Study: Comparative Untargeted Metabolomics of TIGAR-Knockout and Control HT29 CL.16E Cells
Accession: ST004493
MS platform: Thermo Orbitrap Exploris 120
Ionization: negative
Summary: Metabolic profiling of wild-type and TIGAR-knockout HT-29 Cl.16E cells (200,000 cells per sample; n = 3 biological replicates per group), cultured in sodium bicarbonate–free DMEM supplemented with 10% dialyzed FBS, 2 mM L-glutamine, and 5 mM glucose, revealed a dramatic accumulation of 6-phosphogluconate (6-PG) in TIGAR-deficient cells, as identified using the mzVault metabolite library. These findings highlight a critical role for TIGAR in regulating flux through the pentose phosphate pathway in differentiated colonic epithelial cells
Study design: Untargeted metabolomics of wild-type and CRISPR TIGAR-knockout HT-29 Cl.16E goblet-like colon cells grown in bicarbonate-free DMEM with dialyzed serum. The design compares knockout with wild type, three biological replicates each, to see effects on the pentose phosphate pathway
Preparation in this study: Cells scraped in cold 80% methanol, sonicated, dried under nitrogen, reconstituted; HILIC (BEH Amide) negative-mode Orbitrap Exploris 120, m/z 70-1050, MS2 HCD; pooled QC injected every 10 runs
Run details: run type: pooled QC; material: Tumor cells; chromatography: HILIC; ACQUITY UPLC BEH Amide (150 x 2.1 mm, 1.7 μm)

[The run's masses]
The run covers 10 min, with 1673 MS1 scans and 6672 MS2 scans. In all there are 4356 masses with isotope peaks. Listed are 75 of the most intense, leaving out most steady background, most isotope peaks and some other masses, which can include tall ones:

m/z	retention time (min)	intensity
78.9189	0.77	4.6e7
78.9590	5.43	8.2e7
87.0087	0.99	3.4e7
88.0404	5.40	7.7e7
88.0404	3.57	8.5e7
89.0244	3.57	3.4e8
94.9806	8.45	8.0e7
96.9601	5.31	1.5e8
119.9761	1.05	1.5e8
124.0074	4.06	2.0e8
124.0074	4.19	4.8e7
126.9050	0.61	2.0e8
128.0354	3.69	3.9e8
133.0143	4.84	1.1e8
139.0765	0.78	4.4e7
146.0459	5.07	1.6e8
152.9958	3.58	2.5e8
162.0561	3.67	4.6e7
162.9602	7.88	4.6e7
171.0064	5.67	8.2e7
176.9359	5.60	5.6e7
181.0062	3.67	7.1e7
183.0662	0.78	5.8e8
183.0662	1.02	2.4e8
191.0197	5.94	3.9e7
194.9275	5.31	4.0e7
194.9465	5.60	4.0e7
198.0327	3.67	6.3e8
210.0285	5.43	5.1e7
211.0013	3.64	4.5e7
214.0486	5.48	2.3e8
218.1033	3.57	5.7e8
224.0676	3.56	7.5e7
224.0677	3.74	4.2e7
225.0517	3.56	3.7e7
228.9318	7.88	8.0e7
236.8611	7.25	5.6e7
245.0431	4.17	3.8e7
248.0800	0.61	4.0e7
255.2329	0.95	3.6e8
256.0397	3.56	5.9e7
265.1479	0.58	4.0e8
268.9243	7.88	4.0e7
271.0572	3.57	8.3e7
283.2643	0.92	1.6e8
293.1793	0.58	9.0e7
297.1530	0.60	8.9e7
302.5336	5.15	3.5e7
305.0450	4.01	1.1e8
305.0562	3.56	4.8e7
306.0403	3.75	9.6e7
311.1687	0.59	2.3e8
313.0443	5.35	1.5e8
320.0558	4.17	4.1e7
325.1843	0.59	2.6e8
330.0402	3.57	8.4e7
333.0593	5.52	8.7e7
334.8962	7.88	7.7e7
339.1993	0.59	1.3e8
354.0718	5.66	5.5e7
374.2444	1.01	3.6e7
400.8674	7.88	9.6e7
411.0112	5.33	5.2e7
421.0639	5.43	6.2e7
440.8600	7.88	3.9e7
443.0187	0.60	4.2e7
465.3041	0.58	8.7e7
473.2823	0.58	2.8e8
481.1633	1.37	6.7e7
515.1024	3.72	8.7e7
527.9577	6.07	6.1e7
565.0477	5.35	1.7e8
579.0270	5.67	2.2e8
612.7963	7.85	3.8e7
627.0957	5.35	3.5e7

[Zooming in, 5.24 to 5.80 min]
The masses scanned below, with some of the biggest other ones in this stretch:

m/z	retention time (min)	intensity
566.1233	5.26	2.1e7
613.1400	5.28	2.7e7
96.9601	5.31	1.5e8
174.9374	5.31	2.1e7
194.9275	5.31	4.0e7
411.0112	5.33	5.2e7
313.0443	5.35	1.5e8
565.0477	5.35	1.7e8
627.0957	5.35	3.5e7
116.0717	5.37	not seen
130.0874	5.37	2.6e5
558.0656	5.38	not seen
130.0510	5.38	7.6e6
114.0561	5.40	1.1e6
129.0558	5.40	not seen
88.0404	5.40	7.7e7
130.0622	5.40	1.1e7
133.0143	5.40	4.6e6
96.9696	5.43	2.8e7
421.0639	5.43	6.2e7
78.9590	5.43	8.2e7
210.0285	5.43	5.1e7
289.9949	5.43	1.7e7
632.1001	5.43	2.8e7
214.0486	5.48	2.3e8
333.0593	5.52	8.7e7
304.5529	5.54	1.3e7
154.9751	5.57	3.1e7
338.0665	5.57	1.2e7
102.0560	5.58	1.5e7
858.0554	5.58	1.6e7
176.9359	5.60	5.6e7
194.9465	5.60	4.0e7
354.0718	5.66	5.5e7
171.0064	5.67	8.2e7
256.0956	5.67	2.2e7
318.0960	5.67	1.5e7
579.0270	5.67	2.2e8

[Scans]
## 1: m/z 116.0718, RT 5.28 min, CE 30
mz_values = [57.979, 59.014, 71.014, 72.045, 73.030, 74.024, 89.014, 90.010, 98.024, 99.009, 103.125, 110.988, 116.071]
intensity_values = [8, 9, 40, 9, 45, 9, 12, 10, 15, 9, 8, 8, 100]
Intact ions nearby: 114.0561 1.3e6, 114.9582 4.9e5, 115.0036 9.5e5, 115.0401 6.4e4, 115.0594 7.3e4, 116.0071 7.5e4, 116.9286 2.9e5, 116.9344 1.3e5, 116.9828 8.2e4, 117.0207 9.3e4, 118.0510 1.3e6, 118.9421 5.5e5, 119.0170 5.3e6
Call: C5H10NO2-; most likely C5H11NO2 as [M-H]-. No structure assigned. Confidence 0.90.
Peak assignments: 59.014 C2H3O2- loss of C3H7N; 71.014 C3H3O2- loss of C2H7N; 72.045 C3H6NO- loss of C2H4O; 73.030 C3H5O2- loss of C2H5N; 74.024 C2H4NO2- loss of C3H6; 116.071 C5H10NO2- precursor

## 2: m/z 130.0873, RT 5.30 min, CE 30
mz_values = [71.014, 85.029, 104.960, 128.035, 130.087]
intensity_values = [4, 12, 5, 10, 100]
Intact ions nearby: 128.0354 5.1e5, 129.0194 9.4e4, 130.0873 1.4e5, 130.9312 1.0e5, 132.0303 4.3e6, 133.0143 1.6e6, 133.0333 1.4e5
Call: Composition C6H12NO2-; not identified further. Confidence 0.99.
Peak assignments: 71.014 C3H3O2- loss of C3H9N; 85.029 C4H5O2- loss of C2H7N; 130.087 C6H12NO2- precursor

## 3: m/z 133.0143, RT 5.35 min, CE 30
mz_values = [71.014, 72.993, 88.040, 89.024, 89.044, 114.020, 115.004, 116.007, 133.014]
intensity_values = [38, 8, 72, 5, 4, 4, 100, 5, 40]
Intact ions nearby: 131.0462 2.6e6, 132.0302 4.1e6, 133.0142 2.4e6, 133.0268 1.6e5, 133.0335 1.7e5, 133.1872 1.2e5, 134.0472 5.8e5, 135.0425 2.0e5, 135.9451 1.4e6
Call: Composition C4H5O5-; not identified further. Confidence 1.00.
Peak assignments: 71.014 C3H3O2- loss of CH2O3; 72.993 C2HO3- loss of C2H4O2; 89.024 C3H5O3- loss of CO2; 115.004 C4H3O4- loss of H2O; 133.014 C4H5O5- precursor

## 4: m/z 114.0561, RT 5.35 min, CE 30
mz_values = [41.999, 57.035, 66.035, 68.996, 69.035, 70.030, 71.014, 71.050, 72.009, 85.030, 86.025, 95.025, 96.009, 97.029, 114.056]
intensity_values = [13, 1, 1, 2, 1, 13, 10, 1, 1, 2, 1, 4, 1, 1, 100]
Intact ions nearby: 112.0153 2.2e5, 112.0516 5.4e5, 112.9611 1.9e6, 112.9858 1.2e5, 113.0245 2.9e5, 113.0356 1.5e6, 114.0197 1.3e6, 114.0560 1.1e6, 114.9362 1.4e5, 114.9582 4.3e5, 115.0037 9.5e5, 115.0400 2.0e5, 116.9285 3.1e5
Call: Composition C5H8NO2-; not identified further. Confidence 1.00.
Peak assignments: 41.999 CNO- loss of C4H8O; 57.035 C3H5O- loss of C2H3NO; 66.035 C4H4N- loss of CH4O2; 69.035 C4H5O- loss of CH3NO; 70.030 C3H4NO- loss of C2H4O; 71.014 C3H3O2- loss of C2H5N; 71.050 C4H7O- loss of HNCO; 72.009 C2H2NO2- loss of C3H6; 85.030 C4H5O2- loss of CH3N; 86.025 C3H4NO2- loss of C2H4; 114.056 C5H8NO2- precursor

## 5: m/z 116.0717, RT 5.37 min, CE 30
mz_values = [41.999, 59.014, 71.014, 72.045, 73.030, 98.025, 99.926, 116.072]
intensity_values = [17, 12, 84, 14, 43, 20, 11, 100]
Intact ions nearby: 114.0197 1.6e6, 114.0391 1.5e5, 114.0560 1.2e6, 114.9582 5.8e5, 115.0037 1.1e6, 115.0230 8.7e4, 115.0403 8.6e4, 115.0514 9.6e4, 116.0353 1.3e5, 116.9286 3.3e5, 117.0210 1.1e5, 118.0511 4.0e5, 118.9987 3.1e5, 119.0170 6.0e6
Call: C5H10NO2-; most likely C5H11NO2 as [M-H]-. No structure assigned. Confidence 0.90.
Peak assignments: 41.999 CNO- loss of C4H10O; 59.014 C2H3O2- loss of C3H7N; 71.014 C3H3O2- loss of C2H7N; 72.045 C3H6NO- loss of C2H4O; 73.030 C3H5O2- loss of C2H5N; 116.072 C5H10NO2- precursor

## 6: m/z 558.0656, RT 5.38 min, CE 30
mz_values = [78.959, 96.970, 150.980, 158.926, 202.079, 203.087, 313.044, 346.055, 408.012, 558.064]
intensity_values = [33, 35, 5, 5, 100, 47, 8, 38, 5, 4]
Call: [M-H]- of C15H23N5O14P2: Adenosine 5'-diphosphoribose, Nc1ncnc2c1ncn2C1OC(COP(=O)(O)OP(=O)(O)OCC2OC(O)C(O)C2O)C(O)C1O, or an isomer much like it. Confidence 0.91. Class: Purine nucleotides.
Peak assignments: 78.959 O3P-; 96.970 H2O4P-; 150.980 C3H4O5P-; 313.044 C8H14N2O9P-; 408.012 C10H12N5O9P2-; 558.064 C15H22N5O14P2- precursor
Ranked candidates for C15H23N5O14P2 [M-H]-: Adenosine 5'-diphosphoribose, Nc1ncnc2c1ncn2C1OC(COP(=O)(O)OP(=O)(O)OCC2OC(O)C(O)C2O)C(O)C1O, p=28%; something else, p=72%

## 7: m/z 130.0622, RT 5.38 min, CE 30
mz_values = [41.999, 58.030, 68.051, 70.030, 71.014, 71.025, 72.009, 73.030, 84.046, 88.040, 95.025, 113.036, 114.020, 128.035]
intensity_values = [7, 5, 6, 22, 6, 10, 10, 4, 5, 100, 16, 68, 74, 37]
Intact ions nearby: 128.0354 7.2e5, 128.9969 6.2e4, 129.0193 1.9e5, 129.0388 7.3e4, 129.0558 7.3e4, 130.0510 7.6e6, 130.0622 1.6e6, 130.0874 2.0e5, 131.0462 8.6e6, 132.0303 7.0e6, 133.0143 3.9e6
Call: C4H8N3O2-; most likely C4H9N3O2 as [M-H]-. No structure assigned. Confidence 0.96. Class: Carboxylic acids and derivatives.
Peak assignments: 41.999 CNO- loss of C3H8N2O; 58.030 C2H4NO- loss of C2H4N2O; 70.030 C3H4NO- loss of CH4N2O; 71.014 C3H3O2- loss of CH5N3; 71.025 C2H3N2O- loss of C2H5NO; 72.009 C2H2NO2- loss of C2H6N2; 73.030 C3H5O2- loss of CH3N3; 88.040 C3H6NO2- loss of CH2N2; 95.025 C4H3N2O- loss of H2O + NH3; 113.036 C4H5N2O2- loss of NH3

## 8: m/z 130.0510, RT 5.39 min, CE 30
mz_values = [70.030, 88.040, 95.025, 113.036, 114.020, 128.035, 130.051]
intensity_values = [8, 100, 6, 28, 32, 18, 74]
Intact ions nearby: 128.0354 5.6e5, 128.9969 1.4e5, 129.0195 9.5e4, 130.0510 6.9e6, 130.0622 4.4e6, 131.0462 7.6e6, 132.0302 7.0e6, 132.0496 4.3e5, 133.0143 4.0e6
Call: Composition C5H8NO3-; not identified further. Confidence 0.97. Class: Carboxylic acids and derivatives. A better scan would help confirm this.
Peak assignments: 70.030 C3H4NO- loss of C2H4O2; 88.040 C3H6NO2- loss of C2H2O; 114.020 C4H4NO3- loss of CH4; 130.051 C5H8NO3- precursor

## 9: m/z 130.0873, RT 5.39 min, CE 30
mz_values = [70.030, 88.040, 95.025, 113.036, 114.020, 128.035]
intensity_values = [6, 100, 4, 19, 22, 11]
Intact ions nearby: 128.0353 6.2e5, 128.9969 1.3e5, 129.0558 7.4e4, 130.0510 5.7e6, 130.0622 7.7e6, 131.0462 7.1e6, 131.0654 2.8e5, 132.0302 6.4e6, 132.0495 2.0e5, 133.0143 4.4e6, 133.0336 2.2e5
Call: Composition C6H12NO2-; not identified further. Confidence 0.94. Class: Carboxylic acids and derivatives. A better scan would help confirm this. The spectrum may be mixed.
Peak assignments: 70.030 C3H4NO- loss of C3H8O; 88.040 C3H6NO2- loss of C3H6

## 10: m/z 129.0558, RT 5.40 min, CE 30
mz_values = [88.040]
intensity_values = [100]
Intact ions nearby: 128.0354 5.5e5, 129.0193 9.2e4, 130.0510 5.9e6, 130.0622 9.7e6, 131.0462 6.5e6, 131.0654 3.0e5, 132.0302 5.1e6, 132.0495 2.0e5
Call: Ion formula probably C6H9O3-. Some main peaks are unassigned, so the spectrum may be mixed.

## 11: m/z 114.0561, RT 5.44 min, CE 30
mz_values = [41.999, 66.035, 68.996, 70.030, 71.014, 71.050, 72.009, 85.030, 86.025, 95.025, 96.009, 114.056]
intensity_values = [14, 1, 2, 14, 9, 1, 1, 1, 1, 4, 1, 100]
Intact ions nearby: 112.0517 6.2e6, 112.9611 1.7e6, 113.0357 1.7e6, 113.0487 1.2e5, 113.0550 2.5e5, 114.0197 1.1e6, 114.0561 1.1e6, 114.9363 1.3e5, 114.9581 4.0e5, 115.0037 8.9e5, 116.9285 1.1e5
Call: Composition C5H8NO2-; not identified further. Confidence 1.00.
Peak assignments: 41.999 CNO- loss of C4H8O; 66.035 C4H4N- loss of CH4O2; 70.030 C3H4NO- loss of C2H4O; 71.014 C3H3O2- loss of C2H5N; 71.050 C4H7O- loss of HNCO; 72.009 C2H2NO2- loss of C3H6; 85.030 C4H5O2- loss of CH3N; 86.025 C3H4NO2- loss of C2H4; 114.056 C5H8NO2- precursor

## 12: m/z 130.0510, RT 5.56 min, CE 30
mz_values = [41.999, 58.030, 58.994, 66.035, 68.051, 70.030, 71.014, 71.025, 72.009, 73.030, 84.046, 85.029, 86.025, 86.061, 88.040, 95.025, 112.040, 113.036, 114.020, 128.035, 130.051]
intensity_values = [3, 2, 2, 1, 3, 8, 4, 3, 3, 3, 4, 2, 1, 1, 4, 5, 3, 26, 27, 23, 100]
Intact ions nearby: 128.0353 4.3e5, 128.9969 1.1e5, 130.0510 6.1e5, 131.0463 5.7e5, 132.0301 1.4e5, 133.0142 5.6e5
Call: Composition C5H8NO3-; not identified further. A better scan would help confirm this. Confidence 0.98.
Peak assignments: 41.999 CNO- loss of C4H8O2; 58.030 C2H4NO- loss of C3H4O2; 66.035 C4H4N- loss of CH2O2 + H2O; 68.051 C4H6N- loss of CH2O3; 70.030 C3H4NO- loss of C2H4O2; 71.014 C3H3O2- loss of C2H5NO; 72.009 C2H2NO2- loss of C3H6O; 73.030 C3H5O2- loss of C2H3NO; 84.046 C4H6NO- loss of CH2O2; 85.029 C4H5O2- loss of CH3NO; 86.025 C3H4NO2- loss of C2H4O; 86.061 C4H8NO- loss of CO2; 88.040 C3H6NO2- loss of C2H2O; 112.040 C5H6NO2- loss of H2O; 114.020 C4H4NO3- loss of CH4; 130.051 C5H8NO3- precursor

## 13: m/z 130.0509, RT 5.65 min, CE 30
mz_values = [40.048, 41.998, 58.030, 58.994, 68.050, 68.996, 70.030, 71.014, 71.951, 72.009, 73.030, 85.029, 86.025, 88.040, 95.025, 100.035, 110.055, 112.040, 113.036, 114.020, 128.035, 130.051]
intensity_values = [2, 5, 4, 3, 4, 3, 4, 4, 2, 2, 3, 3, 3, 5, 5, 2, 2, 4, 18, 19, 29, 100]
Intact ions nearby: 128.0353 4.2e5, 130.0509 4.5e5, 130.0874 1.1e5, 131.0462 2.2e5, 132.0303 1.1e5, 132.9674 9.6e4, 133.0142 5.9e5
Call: Composition C5H8NO3-; not identified further. Confidence 1.00.
Peak assignments: 41.998 CNO- loss of C4H8O2; 58.030 C2H4NO- loss of C3H4O2; 68.050 C4H6N- loss of CH2O3; 70.030 C3H4NO- loss of C2H4O2; 71.014 C3H3O2- loss of C2H5NO; 72.009 C2H2NO2- loss of C3H6O; 73.030 C3H5O2- loss of C2H3NO; 85.029 C4H5O2- loss of CH3NO; 86.025 C3H4NO2- loss of C2H4O; 88.040 C3H6NO2- loss of C2H2O; 112.040 C5H6NO2- loss of H2O; 114.020 C4H4NO3- loss of CH4; 130.051 C5H8NO3- precursor

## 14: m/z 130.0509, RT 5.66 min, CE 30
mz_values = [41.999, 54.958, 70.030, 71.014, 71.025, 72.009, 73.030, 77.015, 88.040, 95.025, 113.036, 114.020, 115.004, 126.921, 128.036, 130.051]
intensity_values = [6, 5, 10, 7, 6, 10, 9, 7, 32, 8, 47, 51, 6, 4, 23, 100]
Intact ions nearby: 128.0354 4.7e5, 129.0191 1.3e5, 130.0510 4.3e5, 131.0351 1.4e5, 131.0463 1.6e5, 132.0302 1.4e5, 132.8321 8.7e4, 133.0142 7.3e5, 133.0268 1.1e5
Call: Composition C5H8NO3-; not identified further. A better scan would help confirm this. Confidence 0.98.
Peak assignments: 41.999 CNO- loss of C4H8O2; 70.030 C3H4NO- loss of C2H4O2; 71.014 C3H3O2- loss of C2H5NO; 72.009 C2H2NO2- loss of C3H6O; 73.030 C3H5O2- loss of C2H3NO; 88.040 C3H6NO2- loss of C2H2O; 114.020 C4H4NO3- loss of CH4; 130.051 C5H8NO3- precursor

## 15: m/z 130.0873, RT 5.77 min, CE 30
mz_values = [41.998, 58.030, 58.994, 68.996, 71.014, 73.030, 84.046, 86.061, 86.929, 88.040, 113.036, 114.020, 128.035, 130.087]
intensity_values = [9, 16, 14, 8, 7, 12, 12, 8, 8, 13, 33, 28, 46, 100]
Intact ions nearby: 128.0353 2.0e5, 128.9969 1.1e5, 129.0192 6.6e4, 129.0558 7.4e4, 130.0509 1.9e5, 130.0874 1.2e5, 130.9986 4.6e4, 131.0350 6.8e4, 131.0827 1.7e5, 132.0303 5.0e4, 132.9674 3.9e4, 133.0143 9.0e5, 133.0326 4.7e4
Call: Composition C6H12NO2-; not identified further. The spectrum may be mixed.

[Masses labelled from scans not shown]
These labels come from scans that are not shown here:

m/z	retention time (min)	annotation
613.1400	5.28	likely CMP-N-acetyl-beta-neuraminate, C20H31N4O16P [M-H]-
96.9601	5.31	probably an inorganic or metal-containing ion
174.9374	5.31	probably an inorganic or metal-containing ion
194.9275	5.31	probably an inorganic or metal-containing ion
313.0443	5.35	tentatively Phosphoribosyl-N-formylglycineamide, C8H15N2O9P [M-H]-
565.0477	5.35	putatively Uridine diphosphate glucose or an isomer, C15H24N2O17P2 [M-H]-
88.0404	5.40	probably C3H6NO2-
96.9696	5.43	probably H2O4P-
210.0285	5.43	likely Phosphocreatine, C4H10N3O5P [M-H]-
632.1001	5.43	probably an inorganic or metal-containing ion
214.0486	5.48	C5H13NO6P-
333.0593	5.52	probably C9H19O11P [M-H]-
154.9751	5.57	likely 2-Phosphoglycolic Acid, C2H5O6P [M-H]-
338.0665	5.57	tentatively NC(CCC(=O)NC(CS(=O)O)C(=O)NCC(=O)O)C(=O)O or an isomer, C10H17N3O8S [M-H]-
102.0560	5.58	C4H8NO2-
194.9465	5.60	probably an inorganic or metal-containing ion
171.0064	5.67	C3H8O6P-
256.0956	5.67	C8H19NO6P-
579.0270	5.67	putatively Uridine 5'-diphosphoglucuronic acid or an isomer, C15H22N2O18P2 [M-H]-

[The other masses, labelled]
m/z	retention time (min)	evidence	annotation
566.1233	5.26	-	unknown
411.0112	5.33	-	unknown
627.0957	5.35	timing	probably [2M-H]- of the molecule that gives 313.0443 (tentatively Phosphoribosyl-N-formylglycineamide)
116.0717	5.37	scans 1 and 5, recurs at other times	probably C5H11NO2 [M-H]- (not in the survey scan, so doubtful) (perhaps background, or a peak's tail)
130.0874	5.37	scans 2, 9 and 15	C6H12NO2-
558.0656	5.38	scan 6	Adenosine 5'-diphosphoribose or an isomer, C15H23N5O14P2 [M-H]- (not in the survey scan, so doubtful)
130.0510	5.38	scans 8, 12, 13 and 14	probably C5H8NO3-
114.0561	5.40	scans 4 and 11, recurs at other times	C5H8NO2- (perhaps background, or a peak's tail)
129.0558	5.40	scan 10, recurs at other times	tentatively C6H9O3- (the spectrum may be mixed) (not in the survey scan, so doubtful) (perhaps background, or a peak's tail)
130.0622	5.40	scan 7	probably C4H9N3O2 [M-H]-
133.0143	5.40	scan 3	C4H5O5-
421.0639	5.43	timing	probably [2M-H]- of the molecule that gives 210.0285 (likely Phosphocreatine)
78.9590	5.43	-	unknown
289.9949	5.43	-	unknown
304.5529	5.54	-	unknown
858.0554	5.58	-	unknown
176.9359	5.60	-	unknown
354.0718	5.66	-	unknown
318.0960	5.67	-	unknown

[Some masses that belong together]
- At 5.35 min, 2 masses probably come from one molecule, tentatively Phosphoribosyl-N-formylglycineamide (C8H15N2O9P): 313.0443 [M-H]- and 627.0957 [2M-H]-.
- At 5.43 min, 2 masses probably come from one molecule, likely Phosphocreatine (C4H10N3O5P): 210.0285 [M-H]- and 421.0639 [2M-H]-.